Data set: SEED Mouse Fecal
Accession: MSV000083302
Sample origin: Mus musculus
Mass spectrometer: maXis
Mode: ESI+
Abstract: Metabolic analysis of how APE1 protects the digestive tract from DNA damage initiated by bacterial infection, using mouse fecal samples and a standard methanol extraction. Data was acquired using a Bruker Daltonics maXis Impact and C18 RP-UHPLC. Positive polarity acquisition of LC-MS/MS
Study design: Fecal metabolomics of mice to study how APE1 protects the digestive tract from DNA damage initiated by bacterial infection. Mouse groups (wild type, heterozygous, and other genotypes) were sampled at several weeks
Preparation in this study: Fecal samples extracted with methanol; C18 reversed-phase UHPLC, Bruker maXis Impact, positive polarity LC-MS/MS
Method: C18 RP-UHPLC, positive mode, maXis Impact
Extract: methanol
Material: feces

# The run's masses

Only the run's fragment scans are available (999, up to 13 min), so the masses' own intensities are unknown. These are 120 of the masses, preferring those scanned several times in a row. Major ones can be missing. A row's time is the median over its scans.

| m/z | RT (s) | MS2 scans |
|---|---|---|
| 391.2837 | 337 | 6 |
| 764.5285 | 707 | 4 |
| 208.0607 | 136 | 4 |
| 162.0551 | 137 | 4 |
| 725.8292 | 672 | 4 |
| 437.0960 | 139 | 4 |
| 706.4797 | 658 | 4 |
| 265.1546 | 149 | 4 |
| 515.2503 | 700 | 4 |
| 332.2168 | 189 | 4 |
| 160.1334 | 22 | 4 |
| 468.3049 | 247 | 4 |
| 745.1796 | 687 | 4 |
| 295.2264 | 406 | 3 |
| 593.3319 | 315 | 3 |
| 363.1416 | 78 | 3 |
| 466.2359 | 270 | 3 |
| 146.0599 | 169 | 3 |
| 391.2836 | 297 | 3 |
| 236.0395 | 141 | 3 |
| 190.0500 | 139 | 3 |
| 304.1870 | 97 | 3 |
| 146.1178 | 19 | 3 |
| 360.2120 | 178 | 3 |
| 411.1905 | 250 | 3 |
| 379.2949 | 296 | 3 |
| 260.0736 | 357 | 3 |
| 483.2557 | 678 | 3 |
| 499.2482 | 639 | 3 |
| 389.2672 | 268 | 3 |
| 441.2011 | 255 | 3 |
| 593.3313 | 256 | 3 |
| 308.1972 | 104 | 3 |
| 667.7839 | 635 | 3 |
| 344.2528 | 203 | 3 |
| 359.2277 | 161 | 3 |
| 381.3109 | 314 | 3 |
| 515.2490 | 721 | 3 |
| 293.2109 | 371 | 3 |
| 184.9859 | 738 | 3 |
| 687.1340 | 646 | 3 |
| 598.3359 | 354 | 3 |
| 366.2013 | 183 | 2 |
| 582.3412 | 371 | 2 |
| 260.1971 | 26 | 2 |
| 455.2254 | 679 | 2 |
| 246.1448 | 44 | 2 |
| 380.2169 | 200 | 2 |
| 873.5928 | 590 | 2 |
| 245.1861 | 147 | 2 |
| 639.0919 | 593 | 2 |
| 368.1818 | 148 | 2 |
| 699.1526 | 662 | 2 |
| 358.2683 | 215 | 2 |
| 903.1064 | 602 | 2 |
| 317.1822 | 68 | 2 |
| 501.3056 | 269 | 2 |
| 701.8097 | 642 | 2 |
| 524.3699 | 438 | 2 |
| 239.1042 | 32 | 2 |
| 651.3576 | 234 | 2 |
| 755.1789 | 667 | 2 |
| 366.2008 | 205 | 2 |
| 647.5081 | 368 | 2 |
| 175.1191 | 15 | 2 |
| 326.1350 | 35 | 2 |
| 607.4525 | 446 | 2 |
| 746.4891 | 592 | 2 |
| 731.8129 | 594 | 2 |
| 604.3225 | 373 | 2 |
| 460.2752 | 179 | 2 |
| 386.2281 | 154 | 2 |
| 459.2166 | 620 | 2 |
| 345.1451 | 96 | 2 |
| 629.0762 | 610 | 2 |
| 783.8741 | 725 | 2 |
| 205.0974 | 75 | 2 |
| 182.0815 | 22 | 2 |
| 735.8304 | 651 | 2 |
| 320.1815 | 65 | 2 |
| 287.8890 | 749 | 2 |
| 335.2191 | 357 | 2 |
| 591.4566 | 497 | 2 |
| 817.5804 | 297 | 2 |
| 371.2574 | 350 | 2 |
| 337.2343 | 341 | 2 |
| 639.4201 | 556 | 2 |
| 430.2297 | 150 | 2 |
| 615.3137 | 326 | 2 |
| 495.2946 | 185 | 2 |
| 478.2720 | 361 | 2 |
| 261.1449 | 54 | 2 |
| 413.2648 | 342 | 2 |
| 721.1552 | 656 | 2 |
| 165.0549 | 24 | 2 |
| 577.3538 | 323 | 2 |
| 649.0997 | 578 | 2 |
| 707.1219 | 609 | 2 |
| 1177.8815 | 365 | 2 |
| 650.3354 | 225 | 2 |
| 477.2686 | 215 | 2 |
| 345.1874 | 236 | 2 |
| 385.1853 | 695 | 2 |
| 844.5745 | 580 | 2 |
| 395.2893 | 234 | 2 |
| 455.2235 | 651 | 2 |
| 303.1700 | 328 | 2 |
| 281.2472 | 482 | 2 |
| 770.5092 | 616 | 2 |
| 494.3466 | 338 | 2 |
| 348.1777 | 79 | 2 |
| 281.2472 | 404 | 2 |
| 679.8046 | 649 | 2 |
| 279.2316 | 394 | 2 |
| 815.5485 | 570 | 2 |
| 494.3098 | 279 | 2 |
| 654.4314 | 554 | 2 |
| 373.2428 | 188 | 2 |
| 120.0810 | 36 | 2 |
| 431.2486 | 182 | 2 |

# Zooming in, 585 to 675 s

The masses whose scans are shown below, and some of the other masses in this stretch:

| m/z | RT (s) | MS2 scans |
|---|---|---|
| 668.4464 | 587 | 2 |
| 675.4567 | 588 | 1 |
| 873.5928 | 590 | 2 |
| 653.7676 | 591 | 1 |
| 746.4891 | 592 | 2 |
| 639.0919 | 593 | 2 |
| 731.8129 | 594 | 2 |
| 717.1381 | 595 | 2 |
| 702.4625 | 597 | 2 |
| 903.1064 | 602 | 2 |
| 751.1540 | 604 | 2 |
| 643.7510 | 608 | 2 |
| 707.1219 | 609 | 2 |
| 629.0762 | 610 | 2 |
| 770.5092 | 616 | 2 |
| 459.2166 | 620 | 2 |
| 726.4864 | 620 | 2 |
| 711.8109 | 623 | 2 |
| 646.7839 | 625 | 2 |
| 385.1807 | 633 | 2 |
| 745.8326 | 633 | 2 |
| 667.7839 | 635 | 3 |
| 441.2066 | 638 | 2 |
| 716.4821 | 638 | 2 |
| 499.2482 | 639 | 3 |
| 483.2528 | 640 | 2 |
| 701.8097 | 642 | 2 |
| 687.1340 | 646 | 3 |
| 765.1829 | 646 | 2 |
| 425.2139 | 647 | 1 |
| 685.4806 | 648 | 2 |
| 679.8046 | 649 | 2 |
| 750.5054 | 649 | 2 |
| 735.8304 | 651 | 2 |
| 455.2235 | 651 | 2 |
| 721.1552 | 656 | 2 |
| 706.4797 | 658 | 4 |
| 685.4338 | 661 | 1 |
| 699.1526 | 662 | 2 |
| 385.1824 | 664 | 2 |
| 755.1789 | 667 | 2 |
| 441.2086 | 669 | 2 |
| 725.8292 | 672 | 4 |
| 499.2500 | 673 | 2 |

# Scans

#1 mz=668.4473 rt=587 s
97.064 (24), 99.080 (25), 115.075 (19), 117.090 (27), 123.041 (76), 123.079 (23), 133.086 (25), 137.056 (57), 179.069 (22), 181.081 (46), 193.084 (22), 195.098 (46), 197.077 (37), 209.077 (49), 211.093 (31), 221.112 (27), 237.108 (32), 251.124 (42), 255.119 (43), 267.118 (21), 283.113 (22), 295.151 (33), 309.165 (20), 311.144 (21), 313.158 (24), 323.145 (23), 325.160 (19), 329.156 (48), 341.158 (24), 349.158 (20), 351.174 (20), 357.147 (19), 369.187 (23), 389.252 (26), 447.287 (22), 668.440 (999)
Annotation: Small ions: 133.086 C6H13O3+, 115.075 C6H11O2+. Possible markers: 133.086 (polyethylene glycol unit).

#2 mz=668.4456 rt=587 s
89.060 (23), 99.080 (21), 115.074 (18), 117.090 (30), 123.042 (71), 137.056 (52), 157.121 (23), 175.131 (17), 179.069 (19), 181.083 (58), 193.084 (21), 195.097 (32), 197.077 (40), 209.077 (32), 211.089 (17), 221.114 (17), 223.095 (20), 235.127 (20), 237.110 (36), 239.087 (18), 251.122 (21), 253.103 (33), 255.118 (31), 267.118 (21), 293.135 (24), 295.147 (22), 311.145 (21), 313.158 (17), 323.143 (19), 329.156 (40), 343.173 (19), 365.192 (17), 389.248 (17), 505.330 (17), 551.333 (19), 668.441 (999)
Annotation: Small ions: 99.080 C6H11O+, 89.060 C4H9O2+. Possible markers: 89.060 (polyethylene glycol unit).

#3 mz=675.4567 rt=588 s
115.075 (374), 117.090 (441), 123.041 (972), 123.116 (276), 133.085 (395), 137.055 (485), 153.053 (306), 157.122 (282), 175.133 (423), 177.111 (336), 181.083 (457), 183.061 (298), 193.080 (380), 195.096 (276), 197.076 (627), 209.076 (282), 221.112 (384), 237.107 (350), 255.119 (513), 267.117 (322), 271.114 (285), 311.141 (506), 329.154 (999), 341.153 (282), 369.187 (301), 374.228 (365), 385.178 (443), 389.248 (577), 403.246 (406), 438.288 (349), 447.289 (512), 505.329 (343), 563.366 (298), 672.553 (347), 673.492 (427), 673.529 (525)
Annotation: Small ions: 115.075 C6H11O2+.

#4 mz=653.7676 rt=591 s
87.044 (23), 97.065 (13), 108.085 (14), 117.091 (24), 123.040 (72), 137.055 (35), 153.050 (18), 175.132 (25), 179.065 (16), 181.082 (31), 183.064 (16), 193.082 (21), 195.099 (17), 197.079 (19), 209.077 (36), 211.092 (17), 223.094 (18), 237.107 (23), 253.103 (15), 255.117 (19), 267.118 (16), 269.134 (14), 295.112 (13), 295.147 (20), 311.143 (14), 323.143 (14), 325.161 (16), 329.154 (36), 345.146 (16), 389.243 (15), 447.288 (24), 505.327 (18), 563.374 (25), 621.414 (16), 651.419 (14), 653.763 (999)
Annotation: Small ions: 117.091 C6H13O2+, 97.065 C6H9O+, 87.044 C4H7O2+.

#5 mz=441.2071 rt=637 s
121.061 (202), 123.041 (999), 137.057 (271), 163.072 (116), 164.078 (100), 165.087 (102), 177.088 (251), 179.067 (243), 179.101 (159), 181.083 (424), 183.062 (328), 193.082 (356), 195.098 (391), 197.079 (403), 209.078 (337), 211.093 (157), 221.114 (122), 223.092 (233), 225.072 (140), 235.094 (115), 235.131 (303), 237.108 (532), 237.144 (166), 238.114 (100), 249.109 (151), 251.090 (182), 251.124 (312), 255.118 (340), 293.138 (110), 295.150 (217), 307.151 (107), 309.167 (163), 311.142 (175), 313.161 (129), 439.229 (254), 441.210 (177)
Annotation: C20H34NaO9+; most likely C20H34O9 as [M+Na]+. No structure assigned. This scan alone may not settle the call. Estimated probability 0.77.
Peak formulas, by exact mass: 121.061 C6H10NaO+ | 123.041 C5H8NaO2+ | 137.057 C6H10NaO2+ | 177.088 C9H14NaO2+ | 179.067 C8H12NaO3+ | 181.083 C8H14NaO3+ | 183.062 C7H12NaO4+ | 209.078 C9H14NaO4+ | 211.093 C9H16NaO4+ | 221.114 C11H18NaO3+ | 235.094 C11H16NaO4+ | 235.131 C12H20NaO3+ | 249.109 C12H18NaO4+ | 251.090 C11H16NaO5+ | 295.150 C14H24NaO5+ | 307.151 C15H24NaO5+ | 309.167 C15H26NaO5+ | 313.161 C14H26NaO6+ | 441.210 precursor

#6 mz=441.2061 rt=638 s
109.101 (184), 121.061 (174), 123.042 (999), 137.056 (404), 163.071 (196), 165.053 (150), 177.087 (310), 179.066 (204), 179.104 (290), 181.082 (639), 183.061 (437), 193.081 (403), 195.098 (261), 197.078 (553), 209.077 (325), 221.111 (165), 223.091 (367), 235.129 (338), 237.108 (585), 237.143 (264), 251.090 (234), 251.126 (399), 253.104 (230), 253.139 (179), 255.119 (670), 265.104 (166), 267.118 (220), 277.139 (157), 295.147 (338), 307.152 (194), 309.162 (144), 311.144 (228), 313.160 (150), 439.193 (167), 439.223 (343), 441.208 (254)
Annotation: Small ions: 109.101 C8H13+.

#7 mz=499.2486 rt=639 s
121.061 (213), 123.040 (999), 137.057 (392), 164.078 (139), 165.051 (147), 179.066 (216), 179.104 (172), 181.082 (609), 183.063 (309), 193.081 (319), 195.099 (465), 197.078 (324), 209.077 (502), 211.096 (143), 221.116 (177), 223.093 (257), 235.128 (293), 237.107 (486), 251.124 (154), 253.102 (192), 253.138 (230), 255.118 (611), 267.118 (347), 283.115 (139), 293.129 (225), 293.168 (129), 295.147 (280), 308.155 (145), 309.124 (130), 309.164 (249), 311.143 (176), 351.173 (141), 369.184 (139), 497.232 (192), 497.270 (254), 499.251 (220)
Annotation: Ion formula probably C23H40NaO10+. This scan alone may not settle the call.

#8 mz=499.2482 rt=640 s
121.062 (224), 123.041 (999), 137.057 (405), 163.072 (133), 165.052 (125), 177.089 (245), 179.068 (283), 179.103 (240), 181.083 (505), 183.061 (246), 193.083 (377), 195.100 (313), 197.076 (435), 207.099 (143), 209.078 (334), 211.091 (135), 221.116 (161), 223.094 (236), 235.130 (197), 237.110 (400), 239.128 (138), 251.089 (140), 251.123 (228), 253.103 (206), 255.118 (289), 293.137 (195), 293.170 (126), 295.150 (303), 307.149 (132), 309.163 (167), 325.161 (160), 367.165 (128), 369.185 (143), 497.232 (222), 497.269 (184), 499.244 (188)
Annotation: Ion formula probably C23H40NaO10+. This scan alone may not settle the call. Estimated probability 0.58.
Peak formulas, by exact mass: 121.062 C6H10NaO+ | 123.041 C5H8NaO2+ | 137.057 C6H10NaO2+ | 163.072 C8H12NaO2+ | 165.052 C7H10NaO3+ | 177.089 C9H14NaO2+ | 179.068 C8H12NaO3+ | 181.083 C8H14NaO3+ | 193.083 C9H14NaO3+ | 195.100 C9H16NaO3+ | 207.099 C10H16NaO3+ | 209.078 C9H14NaO4+ | 223.094 C10H16NaO4+ | 235.130 C12H20NaO3+ | 237.110 C11H18NaO4+ | 239.128 C13H19O4+ | 251.089 C11H16NaO5+ | 293.137 C14H22NaO5+ | 325.161 C15H26NaO6+

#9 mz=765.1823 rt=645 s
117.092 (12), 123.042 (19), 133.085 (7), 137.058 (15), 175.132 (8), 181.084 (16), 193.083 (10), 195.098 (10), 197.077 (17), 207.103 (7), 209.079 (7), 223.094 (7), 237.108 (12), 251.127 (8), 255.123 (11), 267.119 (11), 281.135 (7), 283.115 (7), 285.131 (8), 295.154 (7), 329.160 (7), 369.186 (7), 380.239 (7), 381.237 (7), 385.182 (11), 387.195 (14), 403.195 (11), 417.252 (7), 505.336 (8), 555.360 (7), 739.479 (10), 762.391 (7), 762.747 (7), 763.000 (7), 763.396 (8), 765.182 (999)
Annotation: Ion formula probably C32H38NaO20+. Estimated probability 0.76.
Peak formulas, by exact mass: 117.092 C6H13O2+ | 123.042 C5H8NaO2+ | 133.085 C6H13O3+ | 137.058 C6H10NaO2+ | 175.132 C9H19O3+ | 181.084 C8H14NaO3+ | 193.083 C9H14NaO3+ | 195.098 C9H16NaO3+ | 209.079 C9H14NaO4+ | 223.094 C10H16NaO4+ | 251.127 C14H19O4+ | 255.123 C13H19O5+ | 281.135 C13H22NaO5+ | 283.115 C12H20NaO6+ | 285.131 C12H22NaO6+ | 295.154 C16H23O5+ | 329.160 C16H25O7+ | 369.186 C26H25O2+ | 385.182 C17H30NaO8+ | 387.195 C26H27O3+ | 765.182 precursor

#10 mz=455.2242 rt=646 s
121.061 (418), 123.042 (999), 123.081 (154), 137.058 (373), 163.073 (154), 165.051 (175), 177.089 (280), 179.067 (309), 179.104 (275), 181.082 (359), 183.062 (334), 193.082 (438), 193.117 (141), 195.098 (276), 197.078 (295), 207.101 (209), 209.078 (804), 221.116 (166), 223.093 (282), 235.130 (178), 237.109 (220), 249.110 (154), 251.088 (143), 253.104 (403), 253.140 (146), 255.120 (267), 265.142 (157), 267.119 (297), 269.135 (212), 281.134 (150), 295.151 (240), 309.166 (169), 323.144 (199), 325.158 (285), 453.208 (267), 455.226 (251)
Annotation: C21H36NaO9+; most likely C21H36O9 as [M+Na]+. No structure assigned. This scan alone may not settle the call. Estimated probability 0.77.
Peak formulas, by exact mass: 121.061 C6H10NaO+ | 123.042 C5H8NaO2+ | 123.081 C8H11O+ | 163.073 C8H12NaO2+ | 165.051 C7H10NaO3+ | 177.089 C9H14NaO2+ | 179.067 C8H12NaO3+ | 179.104 C9H16NaO2+ | 183.062 C7H12NaO4+ | 195.098 C9H16NaO3+ | 197.078 C8H14NaO4+ | 207.101 C12H15O3+ | 209.078 C9H14NaO4+ | 221.116 C13H17O3+ | 223.093 C10H16NaO4+ | 235.130 C12H20NaO3+ | 237.109 C11H18NaO4+ | 249.110 C12H18NaO4+ | 251.088 C11H16NaO5+ | 253.104 C11H18NaO5+ | 255.120 C11H20NaO5+ | 267.119 C12H20NaO5+ | 269.135 C12H22NaO5+ | 295.151 C14H24NaO5+ | 309.166 C15H26NaO5+ | 455.226 precursor

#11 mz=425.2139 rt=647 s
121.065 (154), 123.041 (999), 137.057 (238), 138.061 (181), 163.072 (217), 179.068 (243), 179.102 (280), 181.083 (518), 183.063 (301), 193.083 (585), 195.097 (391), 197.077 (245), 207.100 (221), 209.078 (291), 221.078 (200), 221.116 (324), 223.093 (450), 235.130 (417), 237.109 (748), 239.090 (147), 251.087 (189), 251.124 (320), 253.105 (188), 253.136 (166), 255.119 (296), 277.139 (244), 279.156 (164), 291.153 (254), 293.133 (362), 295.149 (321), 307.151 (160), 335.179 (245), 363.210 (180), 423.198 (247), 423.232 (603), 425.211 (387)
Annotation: C20H34NaO8+; most likely C20H34O8 as [M+Na]+. No structure assigned. Estimated probability 0.88.
Peak formulas, by exact mass: 121.065 C8H9O+ | 123.041 C5H8NaO2+ | 137.057 C6H10NaO2+ | 179.068 C8H12NaO3+ | 181.083 C8H14NaO3+ | 183.063 C7H12NaO4+ | 193.083 C9H14NaO3+ | 207.100 C10H16NaO3+ | 209.078 C9H14NaO4+ | 221.078 C10H14NaO4+ | 223.093 C10H16NaO4+ | 235.130 C12H20NaO3+ | 237.109 C11H18NaO4+ | 253.105 C11H18NaO5+ | 255.119 C11H20NaO5+ | 279.156 C14H24NaO4+ | 307.151 C15H24NaO5+ | 425.211 precursor

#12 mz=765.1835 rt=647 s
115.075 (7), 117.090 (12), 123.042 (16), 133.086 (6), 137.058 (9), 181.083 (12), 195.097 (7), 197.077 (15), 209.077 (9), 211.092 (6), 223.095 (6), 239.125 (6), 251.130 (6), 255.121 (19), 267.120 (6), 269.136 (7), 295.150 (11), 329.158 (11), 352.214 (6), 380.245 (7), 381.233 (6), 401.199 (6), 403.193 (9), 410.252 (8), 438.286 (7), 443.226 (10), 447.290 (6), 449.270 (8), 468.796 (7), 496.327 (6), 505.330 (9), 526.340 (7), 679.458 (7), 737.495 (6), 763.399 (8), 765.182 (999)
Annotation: Ion formula probably C32H38NaO20+.

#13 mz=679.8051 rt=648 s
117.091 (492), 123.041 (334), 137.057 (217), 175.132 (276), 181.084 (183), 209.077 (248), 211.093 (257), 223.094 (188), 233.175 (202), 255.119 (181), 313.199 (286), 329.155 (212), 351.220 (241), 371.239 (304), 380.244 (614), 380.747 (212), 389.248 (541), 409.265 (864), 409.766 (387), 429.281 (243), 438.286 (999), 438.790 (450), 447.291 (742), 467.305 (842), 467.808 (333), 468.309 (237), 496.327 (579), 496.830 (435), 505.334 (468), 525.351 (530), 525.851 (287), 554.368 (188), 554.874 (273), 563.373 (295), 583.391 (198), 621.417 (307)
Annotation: Small ions: 117.091 C6H13O2+.

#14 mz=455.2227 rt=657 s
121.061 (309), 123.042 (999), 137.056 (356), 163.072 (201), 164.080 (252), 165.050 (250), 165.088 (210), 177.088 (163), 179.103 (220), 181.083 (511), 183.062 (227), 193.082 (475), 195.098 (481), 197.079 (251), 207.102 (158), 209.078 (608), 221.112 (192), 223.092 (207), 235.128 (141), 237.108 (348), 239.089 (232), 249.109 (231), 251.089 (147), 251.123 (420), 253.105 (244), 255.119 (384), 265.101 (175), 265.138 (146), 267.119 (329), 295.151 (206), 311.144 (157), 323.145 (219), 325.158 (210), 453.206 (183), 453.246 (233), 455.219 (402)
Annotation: C21H36NaO9+; most likely C21H36O9 as [M+Na]+. No structure assigned. This scan alone may not settle the call. Estimated probability 0.74.
Peak formulas, by exact mass: 121.061 C6H10NaO+ | 123.042 C5H8NaO2+ | 163.072 C8H12NaO2+ | 165.088 C8H14NaO2+ | 177.088 C9H14NaO2+ | 181.083 C8H14NaO3+ | 183.062 C7H12NaO4+ | 195.098 C9H16NaO3+ | 197.079 C8H14NaO4+ | 207.102 C12H15O3+ | 209.078 C9H14NaO4+ | 239.089 C10H16NaO5+ | 249.109 C12H18NaO4+ | 251.089 C11H16NaO5+ | 253.105 C11H18NaO5+ | 267.119 C12H20NaO5+ | 295.151 C14H24NaO5+

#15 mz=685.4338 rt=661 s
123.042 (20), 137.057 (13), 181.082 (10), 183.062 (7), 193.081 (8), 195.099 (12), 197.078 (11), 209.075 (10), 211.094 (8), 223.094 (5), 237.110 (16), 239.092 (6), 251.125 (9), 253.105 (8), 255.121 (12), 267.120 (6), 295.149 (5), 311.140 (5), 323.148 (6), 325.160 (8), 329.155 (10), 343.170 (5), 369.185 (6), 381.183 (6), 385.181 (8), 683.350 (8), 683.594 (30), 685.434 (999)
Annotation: Ion formula C42H63NaO4P+; adduct and structure open. Another ion of the same compound would help confirm this.

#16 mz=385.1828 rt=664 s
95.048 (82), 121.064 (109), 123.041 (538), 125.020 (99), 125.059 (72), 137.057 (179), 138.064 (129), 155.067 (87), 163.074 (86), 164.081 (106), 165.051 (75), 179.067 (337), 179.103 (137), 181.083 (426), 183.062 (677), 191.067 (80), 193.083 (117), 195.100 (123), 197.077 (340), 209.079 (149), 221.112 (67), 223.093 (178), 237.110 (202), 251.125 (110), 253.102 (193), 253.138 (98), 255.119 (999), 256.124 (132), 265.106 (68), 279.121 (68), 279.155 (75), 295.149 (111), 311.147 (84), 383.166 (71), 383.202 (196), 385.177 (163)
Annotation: Ion formula probably C17H30NaO8+. Estimated probability 0.60.
Peak formulas, by exact mass: 95.048 C6H7O+ | 123.041 C5H8NaO2+ | 125.059 C7H9O2+ | 137.057 C6H10NaO2+ | 155.067 C6H12NaO3+ | 163.074 C8H12NaO2+ | 165.051 C7H10NaO3+ | 179.067 C8H12NaO3+ | 181.083 C8H14NaO3+ | 183.062 C7H12NaO4+ | 191.067 C9H12NaO3+ | 193.083 C9H14NaO3+ | 195.100 C11H15O3+ | 209.079 C9H14NaO4+ | 223.093 C10H16NaO4+ | 237.110 C11H18NaO4+ | 251.125 C12H20NaO4+ | 255.119 C11H20NaO5+ | 265.106 C14H17O5+ | 279.121 C13H20NaO5+ | 311.147 C14H24NaO6+

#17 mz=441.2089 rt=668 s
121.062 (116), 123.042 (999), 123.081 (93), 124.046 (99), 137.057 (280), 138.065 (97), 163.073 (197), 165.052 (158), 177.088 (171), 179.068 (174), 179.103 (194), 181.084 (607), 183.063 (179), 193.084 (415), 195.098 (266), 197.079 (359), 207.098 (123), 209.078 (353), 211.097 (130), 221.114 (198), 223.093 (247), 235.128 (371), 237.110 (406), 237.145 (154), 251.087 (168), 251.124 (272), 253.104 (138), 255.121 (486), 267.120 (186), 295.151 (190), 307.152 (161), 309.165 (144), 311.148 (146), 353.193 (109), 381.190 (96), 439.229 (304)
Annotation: C20H34NaO9+; most likely C20H34O9 as [M+Na]+. No structure assigned. This scan alone may not settle the call. Estimated probability 0.78.
Peak formulas, by exact mass: 121.062 C6H10NaO+ | 123.042 C5H8NaO2+ | 123.081 C8H11O+ | 137.057 C6H10NaO2+ | 163.073 C8H12NaO2+ | 165.052 C7H10NaO3+ | 177.088 C9H14NaO2+ | 179.068 C8H12NaO3+ | 181.084 C8H14NaO3+ | 183.063 C7H12NaO4+ | 193.084 C9H14NaO3+ | 195.098 C9H16NaO3+ | 197.079 C8H14NaO4+ | 209.078 C9H14NaO4+ | 211.097 C11H15O4+ | 221.114 C11H18NaO3+ | 237.110 C11H18NaO4+ | 237.145 C12H22NaO3+ | 251.124 C12H20NaO4+ | 253.104 C11H18NaO5+ | 255.121 C11H20NaO5+ | 267.120 C12H20NaO5+ | 295.151 C14H24NaO5+ | 307.152 C15H24NaO5+ | 311.148 C16H23O6+ | 353.193 C17H30NaO6+ | 381.190 C20H29O7+

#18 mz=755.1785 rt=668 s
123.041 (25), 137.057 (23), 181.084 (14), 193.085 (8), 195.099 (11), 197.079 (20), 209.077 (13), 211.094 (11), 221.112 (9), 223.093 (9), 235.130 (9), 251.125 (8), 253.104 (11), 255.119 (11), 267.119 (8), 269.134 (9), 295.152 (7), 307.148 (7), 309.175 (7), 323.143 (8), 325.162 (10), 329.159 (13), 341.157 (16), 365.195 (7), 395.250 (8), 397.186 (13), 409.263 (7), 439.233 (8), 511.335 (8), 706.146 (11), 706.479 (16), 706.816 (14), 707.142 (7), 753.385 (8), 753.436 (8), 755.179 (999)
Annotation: Ion formula probably C34H36NaO18+. Estimated probability 0.54.
Peak formulas, by exact mass: 123.041 C5H8NaO2+ | 137.057 C6H10NaO2+ | 181.084 C8H14NaO3+ | 193.085 C11H13O3+ | 195.099 C9H16NaO3+ | 209.077 C9H14NaO4+ | 211.094 C9H16NaO4+ | 235.130 C12H20NaO3+ | 251.125 C12H20NaO4+ | 253.104 C11H18NaO5+ | 267.119 C12H20NaO5+ | 295.152 C14H24NaO5+ | 307.148 C24H19+ | 323.143 C24H19O+ | 325.162 C15H26NaO6+ | 329.159 C16H25O7+ | 341.157 C15H26NaO7+ | 397.186 C20H29O8+ | 755.179 precursor

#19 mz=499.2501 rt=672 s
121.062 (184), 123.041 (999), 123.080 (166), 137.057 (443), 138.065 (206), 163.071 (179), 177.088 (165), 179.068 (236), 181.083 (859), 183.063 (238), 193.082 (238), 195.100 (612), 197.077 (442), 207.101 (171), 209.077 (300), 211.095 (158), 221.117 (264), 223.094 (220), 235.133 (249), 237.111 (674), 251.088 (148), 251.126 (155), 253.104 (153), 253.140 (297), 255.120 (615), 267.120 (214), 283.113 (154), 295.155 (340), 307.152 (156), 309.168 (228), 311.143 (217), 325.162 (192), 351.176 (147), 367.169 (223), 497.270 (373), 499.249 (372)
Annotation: Ion formula probably C23H40NaO10+. This scan alone may not settle the call. Estimated probability 0.73.
Peak formulas, by exact mass: 121.062 C6H10NaO+ | 123.041 C5H8NaO2+ | 123.080 C8H11O+ | 137.057 C6H10NaO2+ | 177.088 C9H14NaO2+ | 179.068 C8H12NaO3+ | 181.083 C8H14NaO3+ | 183.063 C7H12NaO4+ | 195.100 C9H16NaO3+ | 207.101 C12H15O3+ | 221.117 C13H17O3+ | 223.094 C10H16NaO4+ | 235.133 C14H19O3+ | 237.111 C11H18NaO4+ | 251.126 C12H20NaO4+ | 253.104 C11H18NaO5+ | 253.140 C12H22NaO4+ | 255.120 C11H20NaO5+ | 267.120 C12H20NaO5+ | 295.155 C16H23O5+ | 307.152 C15H24NaO5+ | 325.162 C15H26NaO6+ | 351.176 C17H28NaO6+ | 499.249 precursor

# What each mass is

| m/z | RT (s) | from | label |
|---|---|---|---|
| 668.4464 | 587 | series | probably an ethoxylated polymer, one of a series 44.026 Da apart in neutral mass |
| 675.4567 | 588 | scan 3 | unknown |
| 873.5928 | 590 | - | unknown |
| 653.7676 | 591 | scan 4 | unknown |
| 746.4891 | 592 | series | probably an ethoxylated polymer, one of a series 44.026 Da apart in neutral mass |
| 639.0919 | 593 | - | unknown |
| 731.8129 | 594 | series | probably an ethoxylated polymer, one of a series 44.026 Da apart in neutral mass |
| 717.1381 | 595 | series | probably an ethoxylated polymer, one of a series 44.026 Da apart in neutral mass |
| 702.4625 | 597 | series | probably an ethoxylated polymer, one of a series 44.026 Da apart in neutral mass |
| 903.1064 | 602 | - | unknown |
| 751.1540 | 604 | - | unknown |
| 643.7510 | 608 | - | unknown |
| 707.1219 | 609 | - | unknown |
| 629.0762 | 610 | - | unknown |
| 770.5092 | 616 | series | probably an ethoxylated polymer, one of a series 44.026 Da apart in neutral mass |
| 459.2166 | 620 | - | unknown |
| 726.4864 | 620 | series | probably an ethoxylated polymer, one of a series 44.026 Da apart in neutral mass |
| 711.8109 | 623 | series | probably an ethoxylated polymer, one of a series 44.026 Da apart in neutral mass |
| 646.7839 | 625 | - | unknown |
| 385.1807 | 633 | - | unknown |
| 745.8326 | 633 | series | probably an ethoxylated polymer, one of a series 44.026 Da apart in neutral mass |
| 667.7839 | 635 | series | probably an ethoxylated polymer, one of a series 44.026 Da apart in neutral mass |
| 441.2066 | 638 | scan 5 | probably C20H34O9 [M+Na]+ |
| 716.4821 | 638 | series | probably an ethoxylated polymer, one of a series 44.026 Da apart in neutral mass |
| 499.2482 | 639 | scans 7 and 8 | tentatively C23H40NaO10+ |
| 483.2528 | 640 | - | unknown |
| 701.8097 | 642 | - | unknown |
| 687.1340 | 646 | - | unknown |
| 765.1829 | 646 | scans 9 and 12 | tentatively C32H38NaO20+, in a PEG-type series, so probably a contaminant |
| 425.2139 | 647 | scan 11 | probably C20H34O8 [M+Na]+ |
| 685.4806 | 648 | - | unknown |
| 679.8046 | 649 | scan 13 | unknown |
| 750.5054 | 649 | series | probably an ethoxylated polymer, one of a series 44.026 Da apart in neutral mass |
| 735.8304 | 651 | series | probably an ethoxylated polymer, one of a series 44.026 Da apart in neutral mass |
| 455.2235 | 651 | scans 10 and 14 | probably C21H36O9 [M+Na]+ |
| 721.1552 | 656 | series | probably an ethoxylated polymer, one of a series 44.026 Da apart in neutral mass |
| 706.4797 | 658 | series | probably an ethoxylated polymer, one of a series 44.026 Da apart in neutral mass |
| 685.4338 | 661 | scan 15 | probably C42H63NaO4P+ |
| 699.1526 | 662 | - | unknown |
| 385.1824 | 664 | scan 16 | tentatively C17H30NaO8+ |
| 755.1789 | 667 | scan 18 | tentatively C34H36NaO18+ |
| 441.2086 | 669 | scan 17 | probably C20H34O9 [M+Na]+ |
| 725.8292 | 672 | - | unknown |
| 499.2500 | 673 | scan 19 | tentatively C23H40NaO10+ |